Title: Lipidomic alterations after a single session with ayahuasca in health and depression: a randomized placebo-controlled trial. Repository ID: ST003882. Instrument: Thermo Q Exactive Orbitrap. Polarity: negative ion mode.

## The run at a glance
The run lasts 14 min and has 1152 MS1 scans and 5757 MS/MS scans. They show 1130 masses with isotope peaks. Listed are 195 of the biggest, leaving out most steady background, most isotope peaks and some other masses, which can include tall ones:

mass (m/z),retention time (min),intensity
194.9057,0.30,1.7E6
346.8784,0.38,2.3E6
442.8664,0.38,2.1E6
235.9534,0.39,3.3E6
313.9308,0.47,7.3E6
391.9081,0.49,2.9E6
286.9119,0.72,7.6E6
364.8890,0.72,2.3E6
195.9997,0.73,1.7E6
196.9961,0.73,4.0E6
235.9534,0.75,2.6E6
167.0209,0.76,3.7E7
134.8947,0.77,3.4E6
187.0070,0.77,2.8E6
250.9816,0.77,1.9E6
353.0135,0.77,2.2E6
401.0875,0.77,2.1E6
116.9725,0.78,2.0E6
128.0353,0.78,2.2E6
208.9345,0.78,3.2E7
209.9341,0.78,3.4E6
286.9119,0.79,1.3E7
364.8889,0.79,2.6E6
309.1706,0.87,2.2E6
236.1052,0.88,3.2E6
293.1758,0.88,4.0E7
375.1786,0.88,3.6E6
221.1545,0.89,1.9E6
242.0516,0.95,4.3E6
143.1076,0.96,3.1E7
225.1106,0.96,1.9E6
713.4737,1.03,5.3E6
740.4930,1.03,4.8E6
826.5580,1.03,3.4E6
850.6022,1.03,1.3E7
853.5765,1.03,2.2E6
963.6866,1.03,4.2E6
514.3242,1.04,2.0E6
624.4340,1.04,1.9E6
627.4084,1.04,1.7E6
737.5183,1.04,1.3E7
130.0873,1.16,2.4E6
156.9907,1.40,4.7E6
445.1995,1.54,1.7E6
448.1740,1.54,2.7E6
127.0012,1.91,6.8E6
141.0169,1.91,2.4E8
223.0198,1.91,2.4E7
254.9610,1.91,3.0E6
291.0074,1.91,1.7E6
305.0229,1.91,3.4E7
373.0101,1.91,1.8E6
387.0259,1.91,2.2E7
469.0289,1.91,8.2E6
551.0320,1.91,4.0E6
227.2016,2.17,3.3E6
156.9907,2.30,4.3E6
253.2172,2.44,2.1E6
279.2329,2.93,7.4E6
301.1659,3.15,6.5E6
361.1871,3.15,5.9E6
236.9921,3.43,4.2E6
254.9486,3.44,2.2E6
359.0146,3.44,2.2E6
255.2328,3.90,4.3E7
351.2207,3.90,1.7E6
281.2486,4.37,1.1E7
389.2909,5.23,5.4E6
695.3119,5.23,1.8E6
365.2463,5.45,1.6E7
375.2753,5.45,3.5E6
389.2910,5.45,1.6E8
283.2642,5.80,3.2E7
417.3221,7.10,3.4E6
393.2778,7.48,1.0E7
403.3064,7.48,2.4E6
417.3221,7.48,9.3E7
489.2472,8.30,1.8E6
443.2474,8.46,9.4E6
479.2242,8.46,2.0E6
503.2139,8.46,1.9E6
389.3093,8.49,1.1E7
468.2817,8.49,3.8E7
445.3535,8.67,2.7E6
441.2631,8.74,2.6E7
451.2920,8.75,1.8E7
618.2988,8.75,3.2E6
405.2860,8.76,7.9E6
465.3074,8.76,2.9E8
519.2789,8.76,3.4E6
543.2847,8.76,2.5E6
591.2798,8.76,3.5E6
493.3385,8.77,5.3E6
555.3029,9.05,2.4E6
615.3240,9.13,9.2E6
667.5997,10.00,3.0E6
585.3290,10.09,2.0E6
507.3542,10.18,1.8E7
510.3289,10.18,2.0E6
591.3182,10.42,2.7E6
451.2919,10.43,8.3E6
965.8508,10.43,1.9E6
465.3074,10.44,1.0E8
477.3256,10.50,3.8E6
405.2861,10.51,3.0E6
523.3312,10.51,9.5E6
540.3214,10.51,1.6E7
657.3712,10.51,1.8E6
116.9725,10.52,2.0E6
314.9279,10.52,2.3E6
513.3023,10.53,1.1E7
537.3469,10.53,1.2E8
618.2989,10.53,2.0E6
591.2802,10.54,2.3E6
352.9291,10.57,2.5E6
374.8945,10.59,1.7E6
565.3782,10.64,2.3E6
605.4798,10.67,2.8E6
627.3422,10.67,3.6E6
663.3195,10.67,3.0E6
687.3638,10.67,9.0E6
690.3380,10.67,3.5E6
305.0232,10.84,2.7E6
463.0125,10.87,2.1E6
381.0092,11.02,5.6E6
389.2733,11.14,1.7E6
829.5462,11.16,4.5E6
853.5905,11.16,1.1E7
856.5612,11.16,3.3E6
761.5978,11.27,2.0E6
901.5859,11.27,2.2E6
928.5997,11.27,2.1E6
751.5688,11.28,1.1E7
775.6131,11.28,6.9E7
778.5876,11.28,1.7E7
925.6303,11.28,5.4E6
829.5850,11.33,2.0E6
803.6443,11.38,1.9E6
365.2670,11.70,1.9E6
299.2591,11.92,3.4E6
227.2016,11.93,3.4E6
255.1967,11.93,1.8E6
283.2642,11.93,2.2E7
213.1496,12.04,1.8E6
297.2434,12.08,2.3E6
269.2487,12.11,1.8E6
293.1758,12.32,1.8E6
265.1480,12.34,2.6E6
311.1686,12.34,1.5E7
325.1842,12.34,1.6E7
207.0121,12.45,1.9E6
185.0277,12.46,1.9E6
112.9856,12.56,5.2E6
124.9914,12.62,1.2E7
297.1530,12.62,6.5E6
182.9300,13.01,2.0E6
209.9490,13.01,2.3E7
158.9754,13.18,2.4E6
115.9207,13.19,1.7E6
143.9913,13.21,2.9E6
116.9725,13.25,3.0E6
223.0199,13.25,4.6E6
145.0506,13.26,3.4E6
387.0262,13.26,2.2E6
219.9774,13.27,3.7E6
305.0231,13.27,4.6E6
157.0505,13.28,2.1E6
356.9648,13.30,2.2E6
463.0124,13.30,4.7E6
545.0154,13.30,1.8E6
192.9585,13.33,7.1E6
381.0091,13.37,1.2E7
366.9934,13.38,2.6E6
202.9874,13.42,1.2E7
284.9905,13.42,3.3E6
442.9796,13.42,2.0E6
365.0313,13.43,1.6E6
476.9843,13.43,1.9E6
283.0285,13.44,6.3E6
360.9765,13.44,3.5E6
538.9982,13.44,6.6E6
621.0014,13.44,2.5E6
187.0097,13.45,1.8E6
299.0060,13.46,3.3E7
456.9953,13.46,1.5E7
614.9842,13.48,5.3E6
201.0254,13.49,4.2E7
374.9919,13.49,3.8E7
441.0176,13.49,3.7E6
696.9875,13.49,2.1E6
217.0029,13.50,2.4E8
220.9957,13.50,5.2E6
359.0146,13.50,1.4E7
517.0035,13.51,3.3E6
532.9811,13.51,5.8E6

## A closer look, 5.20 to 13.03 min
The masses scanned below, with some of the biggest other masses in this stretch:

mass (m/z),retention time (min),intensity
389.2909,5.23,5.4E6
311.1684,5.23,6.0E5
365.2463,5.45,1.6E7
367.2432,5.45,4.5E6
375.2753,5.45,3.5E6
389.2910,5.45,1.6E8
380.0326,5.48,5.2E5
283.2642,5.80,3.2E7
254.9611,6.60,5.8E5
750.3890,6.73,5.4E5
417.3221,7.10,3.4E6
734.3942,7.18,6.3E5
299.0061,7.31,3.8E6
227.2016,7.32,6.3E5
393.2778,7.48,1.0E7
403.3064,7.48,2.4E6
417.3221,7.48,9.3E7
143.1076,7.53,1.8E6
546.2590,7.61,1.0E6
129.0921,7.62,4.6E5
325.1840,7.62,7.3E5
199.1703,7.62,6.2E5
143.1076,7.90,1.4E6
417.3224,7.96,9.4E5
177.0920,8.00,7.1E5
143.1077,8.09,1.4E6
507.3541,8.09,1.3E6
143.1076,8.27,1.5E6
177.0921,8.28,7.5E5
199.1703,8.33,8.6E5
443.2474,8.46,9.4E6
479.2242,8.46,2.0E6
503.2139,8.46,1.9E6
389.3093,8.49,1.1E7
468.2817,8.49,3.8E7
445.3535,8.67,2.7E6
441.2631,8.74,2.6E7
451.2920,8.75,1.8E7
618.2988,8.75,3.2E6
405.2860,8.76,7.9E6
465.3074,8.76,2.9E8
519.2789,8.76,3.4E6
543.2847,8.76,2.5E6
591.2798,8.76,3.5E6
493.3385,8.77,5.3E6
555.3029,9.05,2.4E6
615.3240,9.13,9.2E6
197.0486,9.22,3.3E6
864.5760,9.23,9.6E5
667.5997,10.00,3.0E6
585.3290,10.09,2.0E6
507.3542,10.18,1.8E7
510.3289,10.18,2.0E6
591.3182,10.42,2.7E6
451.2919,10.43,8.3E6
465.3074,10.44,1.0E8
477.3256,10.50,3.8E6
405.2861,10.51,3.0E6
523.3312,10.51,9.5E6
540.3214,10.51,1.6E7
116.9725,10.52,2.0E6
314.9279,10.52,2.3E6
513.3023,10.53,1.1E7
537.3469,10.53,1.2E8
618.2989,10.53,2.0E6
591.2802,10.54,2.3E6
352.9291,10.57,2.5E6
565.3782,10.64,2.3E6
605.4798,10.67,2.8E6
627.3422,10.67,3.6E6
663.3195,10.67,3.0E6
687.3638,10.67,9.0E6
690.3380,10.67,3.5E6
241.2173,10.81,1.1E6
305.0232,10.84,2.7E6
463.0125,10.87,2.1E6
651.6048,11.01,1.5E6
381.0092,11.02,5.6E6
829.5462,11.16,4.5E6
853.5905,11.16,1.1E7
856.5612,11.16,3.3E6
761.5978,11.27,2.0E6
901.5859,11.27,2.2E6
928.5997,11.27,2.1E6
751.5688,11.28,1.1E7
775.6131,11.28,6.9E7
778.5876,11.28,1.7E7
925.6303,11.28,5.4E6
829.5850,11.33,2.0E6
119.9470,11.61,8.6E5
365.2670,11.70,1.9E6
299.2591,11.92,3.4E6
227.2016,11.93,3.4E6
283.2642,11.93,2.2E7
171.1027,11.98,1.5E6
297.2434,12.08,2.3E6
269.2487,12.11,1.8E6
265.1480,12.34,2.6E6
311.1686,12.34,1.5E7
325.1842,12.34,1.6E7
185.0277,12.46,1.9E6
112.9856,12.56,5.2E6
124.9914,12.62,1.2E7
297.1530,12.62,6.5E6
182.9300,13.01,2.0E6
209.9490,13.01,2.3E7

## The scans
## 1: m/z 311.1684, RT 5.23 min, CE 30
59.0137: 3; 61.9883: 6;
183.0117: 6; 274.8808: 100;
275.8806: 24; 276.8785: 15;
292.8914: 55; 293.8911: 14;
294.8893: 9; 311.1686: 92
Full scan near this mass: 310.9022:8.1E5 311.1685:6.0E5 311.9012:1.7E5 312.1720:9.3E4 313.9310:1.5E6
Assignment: C17H27O3S-; most likely C17H28O3S as [M-H]-. No structure assigned. Some main peaks are unassigned, so the spectrum may be mixed. The spectrum may be mixed.

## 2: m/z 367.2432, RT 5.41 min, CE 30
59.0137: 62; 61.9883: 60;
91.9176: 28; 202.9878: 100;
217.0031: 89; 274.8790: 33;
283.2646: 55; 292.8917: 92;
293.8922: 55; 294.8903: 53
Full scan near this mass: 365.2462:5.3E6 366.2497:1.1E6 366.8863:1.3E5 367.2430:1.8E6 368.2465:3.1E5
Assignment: Small ions: 59.0137 C2H3O2-.

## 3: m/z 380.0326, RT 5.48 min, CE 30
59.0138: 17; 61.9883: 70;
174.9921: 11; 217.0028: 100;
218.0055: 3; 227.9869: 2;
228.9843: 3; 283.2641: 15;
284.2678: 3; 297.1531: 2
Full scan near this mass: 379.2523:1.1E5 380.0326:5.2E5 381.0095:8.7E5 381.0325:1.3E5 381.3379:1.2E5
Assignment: Formula only (level 4): ion C16H9F3N3O3S-; adduct uncertain.
Annotated peaks:
  59.0138 C2H3O2-

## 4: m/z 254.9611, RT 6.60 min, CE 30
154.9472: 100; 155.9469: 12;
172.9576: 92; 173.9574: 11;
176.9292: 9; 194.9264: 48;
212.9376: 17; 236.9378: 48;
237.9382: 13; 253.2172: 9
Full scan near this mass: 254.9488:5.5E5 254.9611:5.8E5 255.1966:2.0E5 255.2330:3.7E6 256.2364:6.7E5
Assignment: Likely inorganic or metal-containing ion. The spectrum may be mixed.

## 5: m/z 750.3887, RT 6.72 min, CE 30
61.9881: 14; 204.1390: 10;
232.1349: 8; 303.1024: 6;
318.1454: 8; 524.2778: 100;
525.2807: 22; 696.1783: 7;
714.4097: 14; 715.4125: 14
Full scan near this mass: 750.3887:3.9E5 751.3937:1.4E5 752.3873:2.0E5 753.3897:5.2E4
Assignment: Ion formula probably C42H57ClN3O7-.
Annotated peaks:
  714.4097 C42H56N3O7- (loss of HCl)
  318.1454 C16H20N3O4-
  303.1024 C20H15O3-
  232.1349 C14H18NO2-
  204.1390 C13H18NO-

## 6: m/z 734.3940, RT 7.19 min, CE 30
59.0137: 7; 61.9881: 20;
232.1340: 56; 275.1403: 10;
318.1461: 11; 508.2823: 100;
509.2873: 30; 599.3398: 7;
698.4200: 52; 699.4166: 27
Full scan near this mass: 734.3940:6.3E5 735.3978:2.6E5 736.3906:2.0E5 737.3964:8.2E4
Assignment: Ion formula probably C42H57ClN3O6-. Class: Benzene and substituted derivatives.
Annotated peaks:
  599.3398 C38H48ClN2O2- (loss of C4H9NO4)
  318.1461 C16H20N3O4-
  275.1403 C15H19N2O3-
  232.1340 C14H18NO2-
  59.0137 C2H3O2-

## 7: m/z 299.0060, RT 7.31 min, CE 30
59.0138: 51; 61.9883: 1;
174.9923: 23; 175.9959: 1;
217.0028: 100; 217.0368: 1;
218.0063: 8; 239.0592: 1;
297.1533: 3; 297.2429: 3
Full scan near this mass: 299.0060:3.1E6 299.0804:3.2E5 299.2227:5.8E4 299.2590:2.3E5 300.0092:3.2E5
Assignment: Tentative formulas, best first: C9H4FN4O7- 0.17. Small ions: 59.0138 C2H3O2-.

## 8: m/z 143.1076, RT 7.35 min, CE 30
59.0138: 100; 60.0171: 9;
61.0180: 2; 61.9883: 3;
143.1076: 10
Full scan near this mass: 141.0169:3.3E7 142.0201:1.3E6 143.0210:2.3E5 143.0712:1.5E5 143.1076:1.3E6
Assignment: C8H15O2-; most likely C8H16O2 as [M-H]-. No structure assigned.
Chance of each structure for C8H16O2 [M-H]-:
  Hexyl acetate, CCCCCCOC(C)=O, p=0.26
  none of these, p=0.74
Annotated peaks:
  143.1076 C8H15O2- precursor
  59.0138 C2H3O2- (loss of C6H12)

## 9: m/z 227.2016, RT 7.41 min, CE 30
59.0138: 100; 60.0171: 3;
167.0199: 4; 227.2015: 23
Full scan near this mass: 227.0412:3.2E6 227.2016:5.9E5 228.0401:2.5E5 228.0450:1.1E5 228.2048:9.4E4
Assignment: C14H27O2-; most likely C14H28O2 as [M-H]-. No structure assigned. Class: Fatty Acyls.
Chance of each structure for C14H28O2 [M-H]-:
  Dodecyl acetate, CCCCCCCCCCCCOC(C)=O, p=0.45
  none of these, p=0.55
Annotated peaks:
  227.2015 C14H27O2- precursor
  59.0138 C2H3O2- (loss of C12H24)

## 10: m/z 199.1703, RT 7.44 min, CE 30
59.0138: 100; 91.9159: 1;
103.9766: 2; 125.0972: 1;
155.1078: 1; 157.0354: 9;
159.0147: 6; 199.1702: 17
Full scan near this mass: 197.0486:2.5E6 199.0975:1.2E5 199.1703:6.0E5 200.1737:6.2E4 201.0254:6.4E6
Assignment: C12H23O2-; most likely C12H24O2 as [M-H]-. No structure assigned.
Chance of each structure for C12H24O2 [M-H]-:
  Decyl acetate, CCCCCCCCCCOC(C)=O, p=0.30
  Methyl undecanoate, CCCCCCCCCCC(=O)OC, p=0.05
  Ethyl decanoate, CCCCCCCCCC(=O)OCC, p=0.04
  Octyl isobutyrate, CCCCCCCCOC(=O)C(C)C, p=0.03
  none of these, p=0.58
Annotated peaks:
  199.1702 C12H23O2- precursor
  59.0138 C2H3O2- (loss of C10H20)

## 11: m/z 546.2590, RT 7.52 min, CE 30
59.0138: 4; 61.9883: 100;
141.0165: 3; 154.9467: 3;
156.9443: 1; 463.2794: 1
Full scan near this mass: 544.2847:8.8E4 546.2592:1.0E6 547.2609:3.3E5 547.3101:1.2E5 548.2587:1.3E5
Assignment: Precursor ion composition C22H44NO12S-; no structure assigned.

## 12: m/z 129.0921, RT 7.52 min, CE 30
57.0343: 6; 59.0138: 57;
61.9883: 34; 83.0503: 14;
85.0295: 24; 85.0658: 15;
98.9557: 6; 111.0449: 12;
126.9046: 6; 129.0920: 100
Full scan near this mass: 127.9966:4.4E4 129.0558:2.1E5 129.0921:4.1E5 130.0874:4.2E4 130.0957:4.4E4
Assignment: Ion formula C7H13O2-; adduct and structure open.
Annotated peaks:
  129.0920 C7H13O2- precursor
  85.0658 C5H9O- (loss of C2H4O)
  85.0295 C4H5O2- (loss of C3H8)
  83.0503 C5H7O- (loss of C2H6O)
  59.0138 C2H3O2- (loss of C5H10)
  57.0343 C3H5O- (loss of C4H8O)

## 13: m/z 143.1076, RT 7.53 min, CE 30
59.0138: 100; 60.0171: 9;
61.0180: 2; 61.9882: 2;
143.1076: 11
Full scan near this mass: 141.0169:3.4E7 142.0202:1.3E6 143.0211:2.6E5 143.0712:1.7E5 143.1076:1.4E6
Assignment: C8H15O2-; most likely C8H16O2 as [M-H]-. No structure assigned.
Chance of each structure for C8H16O2 [M-H]-:
  Hexyl acetate, CCCCCCOC(C)=O, p=0.26
  none of these, p=0.74
Annotated peaks:
  143.1076 C8H15O2- precursor
  59.0138 C2H3O2- (loss of C6H12)

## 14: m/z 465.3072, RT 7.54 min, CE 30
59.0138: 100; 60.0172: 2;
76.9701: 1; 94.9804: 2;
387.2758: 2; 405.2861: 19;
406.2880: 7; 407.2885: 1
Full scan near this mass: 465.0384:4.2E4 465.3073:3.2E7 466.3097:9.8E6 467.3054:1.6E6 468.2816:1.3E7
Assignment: Level 4: C23H45O9-.
Annotated peaks:
  405.2861 C21H41O7- (loss of C2H4O2)
  59.0138 C2H3O2-

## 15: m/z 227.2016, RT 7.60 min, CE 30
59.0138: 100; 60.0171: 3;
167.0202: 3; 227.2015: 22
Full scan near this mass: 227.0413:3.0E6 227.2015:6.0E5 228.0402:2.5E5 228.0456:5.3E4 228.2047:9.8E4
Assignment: C14H27O2-; most likely C14H28O2 as [M-H]-. No structure assigned. Class: Fatty Acyls.
Chance of each structure for C14H28O2 [M-H]-:
  Dodecyl acetate, CCCCCCCCCCCCOC(C)=O, p=0.45
  none of these, p=0.55
Annotated peaks:
  227.2015 C14H27O2- precursor
  59.0138 C2H3O2- (loss of C12H24)

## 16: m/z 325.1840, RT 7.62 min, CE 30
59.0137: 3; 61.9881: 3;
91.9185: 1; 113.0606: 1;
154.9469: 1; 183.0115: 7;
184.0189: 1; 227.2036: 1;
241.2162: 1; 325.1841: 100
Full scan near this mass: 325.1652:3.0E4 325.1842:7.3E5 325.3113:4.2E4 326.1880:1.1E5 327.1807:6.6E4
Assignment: Ion formula C18H29O3S-; adduct and structure open. Class: Benzene and substituted derivatives.
Annotated peaks:
  325.1841 C18H29O3S- precursor
  183.0115 C8H7O3S- (loss of C10H22)
  113.0606 C6H9O2-
  59.0137 C2H3O2-

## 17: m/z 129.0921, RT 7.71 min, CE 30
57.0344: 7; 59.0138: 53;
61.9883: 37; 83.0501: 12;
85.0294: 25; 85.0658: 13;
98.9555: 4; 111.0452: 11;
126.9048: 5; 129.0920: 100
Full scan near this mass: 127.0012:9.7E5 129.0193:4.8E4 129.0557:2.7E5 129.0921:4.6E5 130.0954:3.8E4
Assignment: Ion formula C7H13O2-; adduct and structure open.
Annotated peaks:
  129.0920 C7H13O2- precursor
  85.0658 C5H9O- (loss of C2H4O)
  85.0294 C4H5O2- (loss of C3H8)
  83.0501 C5H7O- (loss of C2H6O)
  59.0138 C2H3O2- (loss of C5H10)
  57.0344 C3H5O- (loss of C4H8O)

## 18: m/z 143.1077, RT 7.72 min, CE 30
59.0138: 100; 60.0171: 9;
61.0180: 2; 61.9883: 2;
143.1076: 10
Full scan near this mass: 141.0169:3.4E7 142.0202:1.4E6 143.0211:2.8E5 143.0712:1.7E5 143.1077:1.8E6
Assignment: C8H15O2-; most likely C8H16O2 as [M-H]-. No structure assigned.
Chance of each structure for C8H16O2 [M-H]-:
  Hexyl acetate, CCCCCCOC(C)=O, p=0.26
  none of these, p=0.74
Annotated peaks:
  143.1076 C8H15O2- precursor
  59.0138 C2H3O2- (loss of C6H12)

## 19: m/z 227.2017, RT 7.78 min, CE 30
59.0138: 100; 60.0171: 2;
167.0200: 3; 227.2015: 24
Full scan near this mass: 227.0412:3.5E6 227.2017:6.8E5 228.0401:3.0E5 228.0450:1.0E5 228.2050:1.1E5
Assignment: C14H27O2-; most likely C14H28O2 as [M-H]-. No structure assigned.
Chance of each structure for C14H28O2 [M-H]-:
  Dodecyl acetate, CCCCCCCCCCCCOC(C)=O, p=0.45
  none of these, p=0.55
Annotated peaks:
  227.2015 C14H27O2- precursor
  59.0138 C2H3O2- (loss of C12H24)

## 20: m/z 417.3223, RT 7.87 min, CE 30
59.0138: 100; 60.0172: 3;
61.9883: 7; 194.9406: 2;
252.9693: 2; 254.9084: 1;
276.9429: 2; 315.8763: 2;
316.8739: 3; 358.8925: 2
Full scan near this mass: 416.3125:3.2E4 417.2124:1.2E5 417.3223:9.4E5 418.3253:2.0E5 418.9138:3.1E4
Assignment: Ion formula C23H45O6-; adduct and structure open.
Annotated peaks:
  59.0138 C2H3O2-

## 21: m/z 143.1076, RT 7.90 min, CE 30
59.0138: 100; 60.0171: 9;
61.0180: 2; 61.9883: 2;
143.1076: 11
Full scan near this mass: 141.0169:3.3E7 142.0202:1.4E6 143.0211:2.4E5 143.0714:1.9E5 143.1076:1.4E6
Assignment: C8H15O2-; most likely C8H16O2 as [M-H]-. No structure assigned.
Chance of each structure for C8H16O2 [M-H]-:
  Hexyl acetate, CCCCCCOC(C)=O, p=0.26
  none of these, p=0.74
Annotated peaks:
  143.1076 C8H15O2- precursor
  59.0138 C2H3O2- (loss of C6H12)

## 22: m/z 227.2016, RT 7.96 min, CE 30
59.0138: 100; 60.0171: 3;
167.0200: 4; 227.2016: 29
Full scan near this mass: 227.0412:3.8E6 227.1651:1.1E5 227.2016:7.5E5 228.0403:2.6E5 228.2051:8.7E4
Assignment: C14H27O2-; most likely C14H28O2 as [M-H]-. No structure assigned. Class: Fatty Acyls.
Chance of each structure for C14H28O2 [M-H]-:
  Dodecyl acetate, CCCCCCCCCCCCOC(C)=O, p=0.45
  none of these, p=0.55
Annotated peaks:
  227.2016 C14H27O2- precursor
  59.0138 C2H3O2- (loss of C12H24)

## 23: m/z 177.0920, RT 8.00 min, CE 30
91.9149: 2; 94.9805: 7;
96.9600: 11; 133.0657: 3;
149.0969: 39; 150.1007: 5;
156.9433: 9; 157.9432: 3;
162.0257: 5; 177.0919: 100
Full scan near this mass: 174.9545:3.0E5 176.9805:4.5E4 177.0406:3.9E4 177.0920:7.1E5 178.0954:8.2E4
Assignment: C11H13O2-; most likely C11H14O2 as [M-H]-. No structure assigned.
Chance of each structure for C11H14O2 [M-H]-:
  5-tert-butyl-2-hydroxybenzaldehyde, CC(C)(C)c1ccc(O)c(C=O)c1, p=0.17
  2-hydroxy-4-methyl-5-propan-2-ylbenzaldehyde, Cc1cc(O)c(C=O)cc1C(C)C, p=0.06
  3-tert-Butyl-2-hydroxybenzaldehyde, CC(C)(C)c1cccc(C=O)c1O, p=0.05
  none of these, p=0.72
Annotated peaks:
  177.0919 C11H13O2- precursor
  149.0969 C10H13O- (loss of CO)
  133.0657 C9H9O- (loss of C2H4O)

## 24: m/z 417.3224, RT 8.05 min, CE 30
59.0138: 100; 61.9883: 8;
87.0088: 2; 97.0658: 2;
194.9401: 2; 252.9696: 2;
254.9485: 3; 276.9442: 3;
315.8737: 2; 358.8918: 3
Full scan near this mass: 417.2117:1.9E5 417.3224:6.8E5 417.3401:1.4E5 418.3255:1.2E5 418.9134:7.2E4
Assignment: Ion formula C23H45O6-; adduct and structure open.
Annotated peaks:
  59.0138 C2H3O2-

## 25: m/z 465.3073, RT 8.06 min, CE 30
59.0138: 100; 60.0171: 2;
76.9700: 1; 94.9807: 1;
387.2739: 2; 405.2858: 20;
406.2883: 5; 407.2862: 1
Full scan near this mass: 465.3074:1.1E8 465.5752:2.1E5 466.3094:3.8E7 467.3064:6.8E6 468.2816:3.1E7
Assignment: Level 4: C23H45O9-.
Annotated peaks:
  405.2858 C21H41O7- (loss of C2H4O2)
  59.0138 C2H3O2-

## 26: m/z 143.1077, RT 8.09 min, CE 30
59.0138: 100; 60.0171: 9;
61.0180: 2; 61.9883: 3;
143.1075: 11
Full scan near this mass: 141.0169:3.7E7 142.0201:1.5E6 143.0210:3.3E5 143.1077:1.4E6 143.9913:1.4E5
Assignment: C8H15O2-; most likely C8H16O2 as [M-H]-. No structure assigned.
Chance of each structure for C8H16O2 [M-H]-:
  Hexyl acetate, CCCCCCOC(C)=O, p=0.26
  none of these, p=0.74
Annotated peaks:
  143.1075 C8H15O2- precursor
  59.0138 C2H3O2- (loss of C6H12)

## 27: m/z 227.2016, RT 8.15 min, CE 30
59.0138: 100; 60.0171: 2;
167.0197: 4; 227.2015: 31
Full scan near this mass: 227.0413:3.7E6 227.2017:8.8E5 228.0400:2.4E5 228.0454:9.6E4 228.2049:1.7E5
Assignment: C14H27O2-; most likely C14H28O2 as [M-H]-. No structure assigned. Class: Fatty Acyls.
Chance of each structure for C14H28O2 [M-H]-:
  Dodecyl acetate, CCCCCCCCCCCCOC(C)=O, p=0.45
  none of these, p=0.55
Annotated peaks:
  227.2015 C14H27O2- precursor
  59.0138 C2H3O2- (loss of C12H24)

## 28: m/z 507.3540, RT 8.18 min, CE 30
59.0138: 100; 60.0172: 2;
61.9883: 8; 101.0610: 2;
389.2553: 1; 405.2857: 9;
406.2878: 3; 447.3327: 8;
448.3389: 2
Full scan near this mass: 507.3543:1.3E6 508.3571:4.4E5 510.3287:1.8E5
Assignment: Formula only (level 4): ion C26H51O9-; adduct uncertain.
Annotated peaks:
  447.3327 C24H47O7- (loss of C2H4O2)
  405.2857 C21H41O7- (loss of C5H10O2)
  59.0138 C2H3O2-

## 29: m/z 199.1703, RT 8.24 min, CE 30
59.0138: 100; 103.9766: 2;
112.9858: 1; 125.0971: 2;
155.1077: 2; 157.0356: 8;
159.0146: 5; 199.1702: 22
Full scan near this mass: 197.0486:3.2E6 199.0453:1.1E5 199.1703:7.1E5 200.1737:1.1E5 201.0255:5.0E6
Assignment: C12H23O2-; most likely C12H24O2 as [M-H]-. No structure assigned.
Chance of each structure for C12H24O2 [M-H]-:
  Decyl acetate, CCCCCCCCCCOC(C)=O, p=0.30
  Methyl undecanoate, CCCCCCCCCCC(=O)OC, p=0.05
  Ethyl decanoate, CCCCCCCCCC(=O)OCC, p=0.04
  Octyl isobutyrate, CCCCCCCCOC(=O)C(C)C, p=0.03
  none of these, p=0.58
Annotated peaks:
  199.1702 C12H23O2- precursor
  59.0138 C2H3O2- (loss of C10H20)

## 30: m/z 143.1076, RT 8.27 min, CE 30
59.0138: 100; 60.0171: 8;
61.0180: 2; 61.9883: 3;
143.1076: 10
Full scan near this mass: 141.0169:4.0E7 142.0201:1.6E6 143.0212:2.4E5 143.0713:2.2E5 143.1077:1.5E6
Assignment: C8H15O2-; most likely C8H16O2 as [M-H]-. No structure assigned.
Chance of each structure for C8H16O2 [M-H]-:
  Hexyl acetate, CCCCCCOC(C)=O, p=0.26
  none of these, p=0.74
Annotated peaks:
  143.1076 C8H15O2- precursor
  59.0138 C2H3O2- (loss of C6H12)

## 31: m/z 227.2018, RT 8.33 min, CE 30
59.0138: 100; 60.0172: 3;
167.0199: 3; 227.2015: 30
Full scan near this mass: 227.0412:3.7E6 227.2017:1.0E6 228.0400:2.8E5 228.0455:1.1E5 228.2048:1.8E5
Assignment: C14H27O2-; most likely C14H28O2 as [M-H]-. No structure assigned. Class: Fatty Acyls.
Chance of each structure for C14H28O2 [M-H]-:
  Dodecyl acetate, CCCCCCCCCCCCOC(C)=O, p=0.45
  none of these, p=0.55
Annotated peaks:
  227.2015 C14H27O2- precursor
  59.0138 C2H3O2- (loss of C12H24)

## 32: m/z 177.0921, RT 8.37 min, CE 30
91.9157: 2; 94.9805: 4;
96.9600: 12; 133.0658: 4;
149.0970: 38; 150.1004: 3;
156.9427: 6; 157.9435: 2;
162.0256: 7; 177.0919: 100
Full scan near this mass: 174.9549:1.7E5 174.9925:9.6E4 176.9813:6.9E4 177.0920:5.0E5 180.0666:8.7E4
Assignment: C11H13O2-; most likely C11H14O2 as [M-H]-. No structure assigned.
Chance of each structure for C11H14O2 [M-H]-:
  5-tert-butyl-2-hydroxybenzaldehyde, CC(C)(C)c1ccc(O)c(C=O)c1, p=0.17
  2-hydroxy-4-methyl-5-propan-2-ylbenzaldehyde, Cc1cc(O)c(C=O)cc1C(C)C, p=0.06
  3-tert-Butyl-2-hydroxybenzaldehyde, CC(C)(C)c1cccc(C=O)c1O, p=0.05
  none of these, p=0.72
Annotated peaks:
  177.0919 C11H13O2- precursor
  149.0970 C10H13O- (loss of CO)
  133.0658 C9H9O- (loss of C2H4O)

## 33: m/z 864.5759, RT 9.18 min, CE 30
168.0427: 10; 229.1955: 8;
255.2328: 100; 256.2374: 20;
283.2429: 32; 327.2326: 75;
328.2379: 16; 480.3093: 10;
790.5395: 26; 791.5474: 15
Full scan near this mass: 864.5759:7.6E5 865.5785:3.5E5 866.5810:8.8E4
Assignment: PC 16:0_22:6, C46H80NO8P, [M+CH3COO]-; phosphatidylcholine by its class-specific fragments.
Annotated peaks:
  791.5474 C45H78NO8P-•
  790.5395 C45H77NO8P- (loss of C3H6O2)
  480.3093 C23H47NO7P-
  327.2326 C22H31O2-
  283.2429 C21H31-
  255.2328 C16H31O2-
  229.1955 C17H25-
  168.0427 C4H11NO4P-

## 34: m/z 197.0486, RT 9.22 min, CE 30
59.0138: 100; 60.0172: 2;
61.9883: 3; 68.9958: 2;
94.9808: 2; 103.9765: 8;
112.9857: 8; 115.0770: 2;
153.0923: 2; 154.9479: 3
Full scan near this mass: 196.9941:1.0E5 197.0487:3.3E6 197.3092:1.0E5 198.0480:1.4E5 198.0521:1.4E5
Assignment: Tentative formulas, best first: C6H13O5S- 0.51. If right, neutral C6H14O5S, [M-H]-. Small ions: 59.0138 C2H3O2-.

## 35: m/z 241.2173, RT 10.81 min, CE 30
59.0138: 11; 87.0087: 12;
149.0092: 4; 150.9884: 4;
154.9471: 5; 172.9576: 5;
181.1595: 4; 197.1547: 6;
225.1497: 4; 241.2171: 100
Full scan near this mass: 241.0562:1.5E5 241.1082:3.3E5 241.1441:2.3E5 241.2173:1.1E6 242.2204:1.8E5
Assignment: Ion formula probably C15H29O2-.

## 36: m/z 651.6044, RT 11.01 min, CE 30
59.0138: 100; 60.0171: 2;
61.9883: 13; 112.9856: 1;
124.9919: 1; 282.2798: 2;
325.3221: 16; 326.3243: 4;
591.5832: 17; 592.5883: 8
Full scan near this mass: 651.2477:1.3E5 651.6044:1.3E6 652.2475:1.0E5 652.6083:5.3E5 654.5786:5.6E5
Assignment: Ion formula C40H79N2O4-; adduct and structure open.
Annotated peaks:
  591.5832 C38H75N2O2- (loss of C2H4O2)
  325.3221 C20H41N2O-
  59.0138 C2H3O2-

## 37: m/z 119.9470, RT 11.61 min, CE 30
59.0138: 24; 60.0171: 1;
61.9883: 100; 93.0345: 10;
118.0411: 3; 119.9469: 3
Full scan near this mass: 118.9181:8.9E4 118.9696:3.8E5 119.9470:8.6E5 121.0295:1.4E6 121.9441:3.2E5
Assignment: Not annotated.

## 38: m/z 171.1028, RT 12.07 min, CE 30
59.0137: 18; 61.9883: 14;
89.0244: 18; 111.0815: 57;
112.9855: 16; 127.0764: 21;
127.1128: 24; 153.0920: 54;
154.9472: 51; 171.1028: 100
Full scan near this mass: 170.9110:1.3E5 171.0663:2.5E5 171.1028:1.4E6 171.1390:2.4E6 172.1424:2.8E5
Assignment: Ion formula C9H15O3-; adduct and structure open.
Annotated peaks:
  171.1028 C9H15O3- precursor
  153.0920 C9H13O2- (loss of H2O)
  127.1128 C8H15O- (loss of CO2)
  127.0764 C7H11O2- (loss of C2H4O)
  111.0815 C7H11O- (loss of C2H4O2)
  89.0244 C3H5O3- (loss of C6H10)
  59.0137 C2H3O2- (loss of C7H12O)

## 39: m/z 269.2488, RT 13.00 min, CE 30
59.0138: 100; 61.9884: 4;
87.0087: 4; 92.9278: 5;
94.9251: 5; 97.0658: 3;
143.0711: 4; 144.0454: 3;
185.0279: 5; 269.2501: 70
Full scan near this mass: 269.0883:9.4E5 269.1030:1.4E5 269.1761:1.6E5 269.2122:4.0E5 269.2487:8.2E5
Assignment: C17H33O2-; most likely C17H34O2 as [M-H]-. No structure assigned. The spectrum may be mixed.
Chance of each structure for C17H34O2 [M-H]-:
  Isopropyl myristate, CCCCCCCCCCCCCC(=O)OC(C)C, p=0.08
  Pentadecyl acetate, CCCCCCCCCCCCCCCOC(C)=O, p=0.03
  none of these, p=0.89
Annotated peaks:
  269.2501 C17H33O2- precursor
  59.0138 C2H3O2-

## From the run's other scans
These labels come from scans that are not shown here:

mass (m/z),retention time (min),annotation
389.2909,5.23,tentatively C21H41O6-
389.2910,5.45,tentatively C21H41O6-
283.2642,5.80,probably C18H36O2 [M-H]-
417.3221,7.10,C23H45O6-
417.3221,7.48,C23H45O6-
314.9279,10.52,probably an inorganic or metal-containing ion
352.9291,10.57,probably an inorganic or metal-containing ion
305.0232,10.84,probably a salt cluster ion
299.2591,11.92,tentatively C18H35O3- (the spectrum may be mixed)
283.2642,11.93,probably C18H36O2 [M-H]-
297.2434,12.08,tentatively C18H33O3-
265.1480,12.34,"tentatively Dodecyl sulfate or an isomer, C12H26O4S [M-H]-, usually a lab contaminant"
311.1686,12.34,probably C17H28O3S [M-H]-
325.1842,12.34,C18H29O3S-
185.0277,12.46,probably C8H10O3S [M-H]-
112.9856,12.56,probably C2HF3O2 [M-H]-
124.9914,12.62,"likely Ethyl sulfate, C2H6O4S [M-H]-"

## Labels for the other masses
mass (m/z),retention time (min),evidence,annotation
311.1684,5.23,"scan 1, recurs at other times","probably C17H28O3S [M-H]- (the spectrum may be mixed) (perhaps background, or a peak's tail)"
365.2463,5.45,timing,probably [M+Cl]- of the molecule that gives 389.2910 (tentatively C19H38O4)
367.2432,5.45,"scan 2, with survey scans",probably an isotope peak of 365.2463
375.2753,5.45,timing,probably [M+HCOO]- of the molecule that gives 389.2910 (tentatively C19H38O4)
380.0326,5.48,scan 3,C16H9F3N3O3S-
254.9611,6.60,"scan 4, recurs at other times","probably an inorganic or metal-containing ion (perhaps background, or a peak's tail)"
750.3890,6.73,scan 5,tentatively C42H57ClN3O7-
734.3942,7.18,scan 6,tentatively C42H57ClN3O6-
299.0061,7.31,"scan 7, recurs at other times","unassigned (perhaps background, or a peak's tail)"
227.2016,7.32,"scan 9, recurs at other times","probably C14H28O2 [M-H]- (perhaps background, or a peak's tail)"
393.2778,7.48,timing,probably [M+Cl]- of the molecule that gives 417.3221 (C21H42O4)
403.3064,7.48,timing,probably [M+HCOO]- of the molecule that gives 417.3221 (C21H42O4)
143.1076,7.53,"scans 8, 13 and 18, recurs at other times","probably C8H16O2 [M-H]- (perhaps background, or a peak's tail)"
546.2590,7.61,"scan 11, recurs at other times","C22H44NO12S- (perhaps background, or a peak's tail)"
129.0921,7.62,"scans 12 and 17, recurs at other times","C7H13O2- (perhaps background, or a peak's tail)"
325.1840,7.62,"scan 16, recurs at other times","C18H29O3S- (perhaps background, or a peak's tail)"
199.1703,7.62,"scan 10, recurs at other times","probably C12H24O2 [M-H]- (perhaps background, or a peak's tail)"
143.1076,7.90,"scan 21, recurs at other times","probably C8H16O2 [M-H]- (perhaps background, or a peak's tail)"
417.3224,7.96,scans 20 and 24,C23H45O6-
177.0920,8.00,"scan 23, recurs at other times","probably C11H14O2 [M-H]- (perhaps background, or a peak's tail)"
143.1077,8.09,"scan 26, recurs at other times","probably C8H16O2 [M-H]- (perhaps background, or a peak's tail)"
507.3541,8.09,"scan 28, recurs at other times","C26H51O9- (perhaps background, or a peak's tail)"
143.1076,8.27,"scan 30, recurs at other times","probably C8H16O2 [M-H]- (perhaps background, or a peak's tail)"
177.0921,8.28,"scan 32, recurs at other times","probably C11H14O2 [M-H]- (perhaps background, or a peak's tail)"
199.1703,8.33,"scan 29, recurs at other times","probably C12H24O2 [M-H]- (perhaps background, or a peak's tail)"
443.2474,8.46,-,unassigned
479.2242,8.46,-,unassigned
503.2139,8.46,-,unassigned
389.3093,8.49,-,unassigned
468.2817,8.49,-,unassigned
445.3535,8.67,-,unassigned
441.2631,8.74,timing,probably [M+Cl]- of the molecule that gives 465.3074 (C21H42O7)
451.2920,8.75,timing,probably [M+HCOO]- of the molecule that gives 465.3074 (C21H42O7)
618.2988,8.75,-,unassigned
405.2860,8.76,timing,probably [M-H]- of the molecule that gives 465.3074 (C21H42O7)
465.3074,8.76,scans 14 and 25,"C23H45O9-, which with 405.2860, 451.2920, 441.2631 and 519.2789 fits [M+CH3COO]- of C21H42O7"
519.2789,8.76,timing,probably [M+CF3COO]- of the molecule that gives 465.3074 (C21H42O7)
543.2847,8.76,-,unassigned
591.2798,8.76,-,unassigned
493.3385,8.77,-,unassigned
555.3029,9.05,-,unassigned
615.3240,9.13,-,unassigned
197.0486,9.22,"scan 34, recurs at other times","unassigned (perhaps background, or a peak's tail)"
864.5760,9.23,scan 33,"PC 16:0_22:6, C46H80NO8P [M+CH3COO]-"
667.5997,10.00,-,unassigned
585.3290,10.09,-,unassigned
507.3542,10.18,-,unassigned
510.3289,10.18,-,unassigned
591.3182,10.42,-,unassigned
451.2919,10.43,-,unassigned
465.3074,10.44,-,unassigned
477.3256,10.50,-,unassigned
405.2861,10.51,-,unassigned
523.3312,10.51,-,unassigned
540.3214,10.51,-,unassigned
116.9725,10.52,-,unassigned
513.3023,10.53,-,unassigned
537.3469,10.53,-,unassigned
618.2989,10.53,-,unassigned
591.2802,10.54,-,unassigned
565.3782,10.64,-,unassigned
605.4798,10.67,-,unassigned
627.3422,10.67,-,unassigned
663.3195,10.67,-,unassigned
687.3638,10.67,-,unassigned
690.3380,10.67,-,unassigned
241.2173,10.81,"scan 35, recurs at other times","tentatively C15H29O2- (perhaps background, or a peak's tail)"
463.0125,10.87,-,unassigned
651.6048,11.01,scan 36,C40H79N2O4-
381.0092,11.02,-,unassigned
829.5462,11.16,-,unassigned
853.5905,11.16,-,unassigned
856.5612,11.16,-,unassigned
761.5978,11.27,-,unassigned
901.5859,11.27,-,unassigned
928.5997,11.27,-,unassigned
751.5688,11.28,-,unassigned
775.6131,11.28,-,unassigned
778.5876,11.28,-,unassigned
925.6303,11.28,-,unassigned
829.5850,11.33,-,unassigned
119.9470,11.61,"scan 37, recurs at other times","unassigned (perhaps background, or a peak's tail)"
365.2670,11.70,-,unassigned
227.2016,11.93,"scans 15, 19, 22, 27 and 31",probably C14H28O2 [M-H]-
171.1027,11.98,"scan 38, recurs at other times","C9H15O3- (perhaps background, or a peak's tail)"
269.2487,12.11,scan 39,probably C17H34O2 [M-H]- (the spectrum may be mixed)
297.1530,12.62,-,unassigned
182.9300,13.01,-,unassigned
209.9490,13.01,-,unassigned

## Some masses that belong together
- At 5.45 min, 3 masses probably come from one molecule, C19H38O4: 389.2910 [M+CH3COO]-, 375.2753 [M+HCOO]- and 365.2463 [M+Cl]-.
- At 7.48 min, 3 masses probably come from one molecule, C21H42O4: 417.3221 [M+CH3COO]-, 403.3064 [M+HCOO]- and 393.2778 [M+Cl]-.
- At 8.76 min, 5 masses probably come from one molecule, C21H42O7: 465.3074 [M+CH3COO]-, 405.2860 [M-H]-, 451.2920 [M+HCOO]-, 441.2631 [M+Cl]- and 519.2789 [M+CF3COO]-.